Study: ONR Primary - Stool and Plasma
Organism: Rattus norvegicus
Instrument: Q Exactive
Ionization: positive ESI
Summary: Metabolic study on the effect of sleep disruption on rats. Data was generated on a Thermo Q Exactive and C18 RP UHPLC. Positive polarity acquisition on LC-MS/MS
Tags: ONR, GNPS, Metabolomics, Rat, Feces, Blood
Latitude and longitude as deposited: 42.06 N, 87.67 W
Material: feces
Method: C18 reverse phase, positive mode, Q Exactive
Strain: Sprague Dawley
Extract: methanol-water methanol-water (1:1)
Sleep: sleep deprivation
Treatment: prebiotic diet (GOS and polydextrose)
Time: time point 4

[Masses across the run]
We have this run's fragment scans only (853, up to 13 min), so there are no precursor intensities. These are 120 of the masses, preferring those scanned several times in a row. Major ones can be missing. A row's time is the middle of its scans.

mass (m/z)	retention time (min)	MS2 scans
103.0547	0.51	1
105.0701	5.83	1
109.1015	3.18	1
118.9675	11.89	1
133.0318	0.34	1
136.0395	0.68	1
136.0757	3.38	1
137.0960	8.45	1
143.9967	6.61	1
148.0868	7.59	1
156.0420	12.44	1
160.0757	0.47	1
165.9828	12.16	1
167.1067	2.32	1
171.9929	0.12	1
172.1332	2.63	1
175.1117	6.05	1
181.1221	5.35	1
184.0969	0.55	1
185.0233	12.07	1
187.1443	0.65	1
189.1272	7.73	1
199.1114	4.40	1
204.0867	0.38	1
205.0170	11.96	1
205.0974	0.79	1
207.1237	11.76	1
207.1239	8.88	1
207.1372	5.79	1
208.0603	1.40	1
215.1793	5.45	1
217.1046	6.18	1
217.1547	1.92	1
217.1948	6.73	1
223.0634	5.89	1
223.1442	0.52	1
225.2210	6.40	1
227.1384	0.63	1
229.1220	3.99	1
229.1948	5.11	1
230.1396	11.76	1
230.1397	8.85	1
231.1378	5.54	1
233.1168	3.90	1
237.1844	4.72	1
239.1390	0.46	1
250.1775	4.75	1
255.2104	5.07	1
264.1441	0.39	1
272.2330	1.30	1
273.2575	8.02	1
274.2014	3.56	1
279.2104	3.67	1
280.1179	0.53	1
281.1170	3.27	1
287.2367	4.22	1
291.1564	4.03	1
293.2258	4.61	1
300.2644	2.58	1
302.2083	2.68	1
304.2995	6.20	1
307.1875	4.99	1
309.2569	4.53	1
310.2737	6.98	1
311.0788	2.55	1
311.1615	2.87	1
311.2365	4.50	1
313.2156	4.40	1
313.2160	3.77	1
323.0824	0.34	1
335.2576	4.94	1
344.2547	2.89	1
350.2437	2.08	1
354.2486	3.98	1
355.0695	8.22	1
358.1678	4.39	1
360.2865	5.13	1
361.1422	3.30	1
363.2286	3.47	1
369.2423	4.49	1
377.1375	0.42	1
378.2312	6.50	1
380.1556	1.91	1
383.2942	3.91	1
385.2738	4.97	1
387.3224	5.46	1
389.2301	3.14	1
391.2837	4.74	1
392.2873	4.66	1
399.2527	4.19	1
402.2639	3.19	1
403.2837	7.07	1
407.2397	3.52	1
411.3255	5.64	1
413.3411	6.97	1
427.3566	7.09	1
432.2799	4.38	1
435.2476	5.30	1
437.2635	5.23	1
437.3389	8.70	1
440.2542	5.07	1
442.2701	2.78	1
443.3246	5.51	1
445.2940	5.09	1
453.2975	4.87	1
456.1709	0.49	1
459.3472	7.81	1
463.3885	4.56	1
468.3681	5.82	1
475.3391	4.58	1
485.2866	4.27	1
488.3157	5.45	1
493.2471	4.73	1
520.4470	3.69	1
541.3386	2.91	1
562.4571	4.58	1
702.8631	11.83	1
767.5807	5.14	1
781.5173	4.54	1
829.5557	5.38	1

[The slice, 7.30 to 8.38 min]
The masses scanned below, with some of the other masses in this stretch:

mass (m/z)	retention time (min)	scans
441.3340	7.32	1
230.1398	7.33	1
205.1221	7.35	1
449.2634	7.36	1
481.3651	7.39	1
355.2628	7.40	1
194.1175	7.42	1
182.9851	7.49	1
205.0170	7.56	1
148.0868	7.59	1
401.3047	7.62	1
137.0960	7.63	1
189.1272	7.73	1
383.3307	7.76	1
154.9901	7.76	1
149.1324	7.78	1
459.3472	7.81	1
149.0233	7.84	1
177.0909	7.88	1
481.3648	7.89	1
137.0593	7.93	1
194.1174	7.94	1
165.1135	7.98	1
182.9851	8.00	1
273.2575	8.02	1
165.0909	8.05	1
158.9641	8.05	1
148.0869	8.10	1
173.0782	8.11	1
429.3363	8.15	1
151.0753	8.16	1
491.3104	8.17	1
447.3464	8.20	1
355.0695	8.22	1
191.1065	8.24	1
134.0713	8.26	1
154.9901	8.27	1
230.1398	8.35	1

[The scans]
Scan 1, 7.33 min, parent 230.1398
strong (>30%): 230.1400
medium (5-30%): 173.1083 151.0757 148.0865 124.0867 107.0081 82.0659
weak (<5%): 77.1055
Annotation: Composition C12H16N5+; not identified further. This scan alone may not settle the call.
Annotated peaks:
230.1400 C12H16N5+ precursor
173.1083 C11H13N2+ (loss of CH3N3)
148.0865 C8H10N3+ (loss of C4H6N2)
124.0867 C6H10N3+ (loss of C6H6N2)
82.0659 C5H8N+ (loss of C7H8N4)

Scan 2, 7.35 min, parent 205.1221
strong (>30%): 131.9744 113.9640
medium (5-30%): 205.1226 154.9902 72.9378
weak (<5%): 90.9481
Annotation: Likely inorganic or metal-containing ion.

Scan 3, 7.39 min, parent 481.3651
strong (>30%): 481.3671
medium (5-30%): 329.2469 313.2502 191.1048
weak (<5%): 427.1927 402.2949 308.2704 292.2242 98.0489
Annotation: Tentative composition C30H50NaO3+. This scan alone may not settle the call.
Annotated peaks:
481.3671 C30H50NaO3+ precursor
313.2502 C20H34NaO+ (loss of C10H16O2)
191.1048 C10H16NaO2+

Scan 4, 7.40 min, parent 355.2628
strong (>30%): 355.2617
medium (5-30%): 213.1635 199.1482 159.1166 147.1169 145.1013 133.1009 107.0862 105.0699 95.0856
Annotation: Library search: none. No confident formula. By mass alone: 159.1166 C12H15+, 147.1169 C11H15+, 145.1013 C11H13+, 133.1009 C10H13+, 107.0862 C8H11+, 105.0699 C8H9+, 95.0856 C7H11+.

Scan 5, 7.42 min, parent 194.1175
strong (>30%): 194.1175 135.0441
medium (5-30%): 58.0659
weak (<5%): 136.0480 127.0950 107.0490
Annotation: Tentatively (4-carboxyphenyl)methyl-trimethylazanium, C[N+](C)(C)Cc1ccc(C(=O)O)cc1 (C11H16NO2, [M]+).
Annotated peaks:
194.1175 C11H16NO2+ precursor
135.0441 C8H7O2+ (loss of C3H9N)
107.0490 C7H7O+ (loss of C4H9NO)
58.0659 C3H8N+ (loss of C8H8O2)
Structure candidates for C11H16NO2 [M]+, most likely first:
(4-carboxyphenyl)methyl-trimethylazanium, C[N+](C)(C)Cc1ccc(C(=O)O)cc1, p=0.57
(3-carboxyphenyl)methyl-trimethylazanium, C[N+](C)(C)Cc1cccc(C(=O)O)c1, p=0.06
not listed, p=0.37

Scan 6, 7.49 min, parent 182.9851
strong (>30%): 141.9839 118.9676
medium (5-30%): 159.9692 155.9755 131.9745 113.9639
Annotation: Likely inorganic or metal-containing ion.

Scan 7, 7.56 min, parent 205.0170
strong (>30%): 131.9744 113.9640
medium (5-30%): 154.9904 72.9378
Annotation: Likely inorganic or metal-containing ion.

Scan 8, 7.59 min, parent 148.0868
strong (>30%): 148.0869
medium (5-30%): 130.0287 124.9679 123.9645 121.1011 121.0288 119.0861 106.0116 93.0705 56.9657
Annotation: Tentative composition C8H10N3+. This scan alone may not settle the call.

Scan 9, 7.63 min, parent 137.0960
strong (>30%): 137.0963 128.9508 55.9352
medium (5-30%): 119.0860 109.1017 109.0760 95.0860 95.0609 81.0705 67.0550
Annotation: Composition C9H13O+; not identified further.

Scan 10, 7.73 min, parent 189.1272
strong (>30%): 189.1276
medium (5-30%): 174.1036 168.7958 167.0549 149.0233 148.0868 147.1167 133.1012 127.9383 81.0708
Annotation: Tentative composition C13H17O+.

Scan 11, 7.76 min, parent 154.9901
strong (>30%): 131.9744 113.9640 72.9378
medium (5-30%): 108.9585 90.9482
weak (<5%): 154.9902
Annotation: Likely inorganic or metal-containing ion.

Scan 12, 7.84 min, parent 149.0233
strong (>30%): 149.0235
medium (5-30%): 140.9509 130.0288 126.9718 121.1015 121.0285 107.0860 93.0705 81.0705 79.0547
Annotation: Tentative composition C8H5O3+.

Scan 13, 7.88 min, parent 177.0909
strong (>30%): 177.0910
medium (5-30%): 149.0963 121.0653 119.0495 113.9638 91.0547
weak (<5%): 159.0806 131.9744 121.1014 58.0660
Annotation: C11H13O2+; most likely C11H12O2 as [M+H]+. No structure assigned.
Annotated peaks:
177.0910 C11H13O2+ precursor
159.0806 C11H11O+ (loss of H2O)
149.0963 C10H13O+ (loss of CO)
121.1014 C9H13+ (loss of C2O2)
121.0653 C8H9O+ (loss of C3H4O)
119.0495 C8H7O+ (loss of C3H6O)
91.0547 C7H7+ (loss of C4H6O2)

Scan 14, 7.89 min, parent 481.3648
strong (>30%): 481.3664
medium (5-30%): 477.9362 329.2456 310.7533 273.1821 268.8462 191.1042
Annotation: Tentative composition C30H50NaO3+. This scan alone may not settle the call.
Annotated peaks:
481.3664 C30H50NaO3+ precursor
329.2456 C20H34NaO2+ (loss of C10H16O)
273.1821 C16H26NaO2+
191.1042 C10H16NaO2+

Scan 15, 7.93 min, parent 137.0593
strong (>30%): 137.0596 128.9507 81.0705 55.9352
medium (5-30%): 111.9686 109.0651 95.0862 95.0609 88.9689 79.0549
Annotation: Composition C8H9O2+; not identified further.

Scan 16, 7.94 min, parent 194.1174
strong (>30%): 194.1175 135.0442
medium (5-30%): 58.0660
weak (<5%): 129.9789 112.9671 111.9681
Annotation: Tentatively (4-carboxyphenyl)methyl-trimethylazanium, C[N+](C)(C)Cc1ccc(C(=O)O)cc1 (C11H16NO2, [M]+).
Annotated peaks:
194.1175 C11H16NO2+ precursor
135.0442 C8H7O2+ (loss of C3H9N)
58.0660 C3H8N+ (loss of C8H8O2)
Structure candidates for C11H16NO2 [M]+, most likely first:
(4-carboxyphenyl)methyl-trimethylazanium, C[N+](C)(C)Cc1ccc(C(=O)O)cc1, p=0.58
(3-carboxyphenyl)methyl-trimethylazanium, C[N+](C)(C)Cc1cccc(C(=O)O)c1, p=0.06
not listed, p=0.36

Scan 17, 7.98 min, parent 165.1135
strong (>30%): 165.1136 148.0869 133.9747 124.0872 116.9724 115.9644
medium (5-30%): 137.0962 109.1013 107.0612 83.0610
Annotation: Tentative composition C8H13N4+.

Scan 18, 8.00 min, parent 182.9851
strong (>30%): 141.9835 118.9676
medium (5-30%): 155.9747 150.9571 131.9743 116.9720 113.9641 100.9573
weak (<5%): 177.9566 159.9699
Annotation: Likely inorganic or metal-containing ion.

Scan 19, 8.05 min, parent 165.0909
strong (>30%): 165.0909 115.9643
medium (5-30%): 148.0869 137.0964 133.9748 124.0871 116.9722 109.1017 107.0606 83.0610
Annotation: Tentative composition C10H13O2+.

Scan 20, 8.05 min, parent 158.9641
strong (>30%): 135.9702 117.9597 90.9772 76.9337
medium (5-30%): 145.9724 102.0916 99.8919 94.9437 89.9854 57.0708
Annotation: Likely salt cluster ion.

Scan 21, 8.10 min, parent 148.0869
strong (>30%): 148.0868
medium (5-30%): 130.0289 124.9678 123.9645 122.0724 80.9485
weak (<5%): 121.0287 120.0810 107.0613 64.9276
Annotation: Tentative composition C8H10N3+.

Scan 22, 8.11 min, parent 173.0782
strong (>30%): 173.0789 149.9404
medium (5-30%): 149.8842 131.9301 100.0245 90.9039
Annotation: Likely inorganic or metal-containing ion. This scan alone may not settle the call.

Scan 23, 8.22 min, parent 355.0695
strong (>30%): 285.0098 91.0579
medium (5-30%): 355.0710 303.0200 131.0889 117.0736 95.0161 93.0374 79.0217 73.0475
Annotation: Likely siloxane background ion. This scan alone may not settle the call.

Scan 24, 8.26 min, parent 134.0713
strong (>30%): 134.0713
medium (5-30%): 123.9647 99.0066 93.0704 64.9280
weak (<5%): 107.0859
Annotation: Tentative composition C7H8N3+.

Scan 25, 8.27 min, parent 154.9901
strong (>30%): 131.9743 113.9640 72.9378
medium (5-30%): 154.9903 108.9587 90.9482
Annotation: Likely inorganic or metal-containing ion.

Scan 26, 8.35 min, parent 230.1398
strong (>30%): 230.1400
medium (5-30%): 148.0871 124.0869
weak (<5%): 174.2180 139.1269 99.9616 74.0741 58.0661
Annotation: Tentative composition C12H16N5+.
Annotated peaks:
230.1400 C12H16N5+ precursor
148.0871 C8H10N3+ (loss of C4H6N2)
124.0869 C6H10N3+ (loss of C6H6N2)
58.0661 C3H8N+ (loss of C9H8N4)

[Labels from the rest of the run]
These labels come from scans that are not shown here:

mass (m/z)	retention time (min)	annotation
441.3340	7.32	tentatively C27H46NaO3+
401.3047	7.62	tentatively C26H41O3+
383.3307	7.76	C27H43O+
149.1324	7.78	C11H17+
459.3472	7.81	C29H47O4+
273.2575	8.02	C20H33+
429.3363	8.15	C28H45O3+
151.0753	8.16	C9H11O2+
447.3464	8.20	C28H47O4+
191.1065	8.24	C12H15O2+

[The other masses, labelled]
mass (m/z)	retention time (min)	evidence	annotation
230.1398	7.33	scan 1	probably C12H16N5+
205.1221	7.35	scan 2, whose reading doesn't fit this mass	not assigned
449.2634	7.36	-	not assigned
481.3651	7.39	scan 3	tentatively C30H50NaO3+
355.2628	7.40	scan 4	not assigned
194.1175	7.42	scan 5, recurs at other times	tentatively (4-carboxyphenyl)methyl-trimethylazanium, C11H16NO2 [M]+, usually a lab contaminant (perhaps background, or a peak's tail)
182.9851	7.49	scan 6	probably an inorganic or metal-containing ion
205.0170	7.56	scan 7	probably an inorganic or metal-containing ion
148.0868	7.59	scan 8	tentatively C8H10N3+
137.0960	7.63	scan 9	probably C9H13O+
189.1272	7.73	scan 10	tentatively C13H17O+
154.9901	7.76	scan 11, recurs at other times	probably an inorganic or metal-containing ion (perhaps background, or a peak's tail)
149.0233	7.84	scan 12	tentatively C8H5O3+
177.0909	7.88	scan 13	probably C11H12O2 [M+H]+
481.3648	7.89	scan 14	tentatively C30H50NaO3+
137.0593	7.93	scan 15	probably C8H9O2+
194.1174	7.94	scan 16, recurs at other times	tentatively (4-carboxyphenyl)methyl-trimethylazanium, C11H16NO2 [M]+, usually a lab contaminant (perhaps background, or a peak's tail)
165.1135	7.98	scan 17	tentatively C8H13N4+
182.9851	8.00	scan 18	probably an inorganic or metal-containing ion
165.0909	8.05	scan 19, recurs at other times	tentatively C10H13O2+ (perhaps background, or a peak's tail)
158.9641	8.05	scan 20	probably a salt cluster ion
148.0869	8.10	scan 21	tentatively C8H10N3+
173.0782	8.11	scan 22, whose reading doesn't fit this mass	not assigned
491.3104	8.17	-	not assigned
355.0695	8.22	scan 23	probably a siloxane background ion
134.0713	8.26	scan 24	tentatively C7H8N3+
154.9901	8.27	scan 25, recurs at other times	probably an inorganic or metal-containing ion (perhaps background, or a peak's tail)
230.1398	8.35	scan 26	tentatively C12H16N5+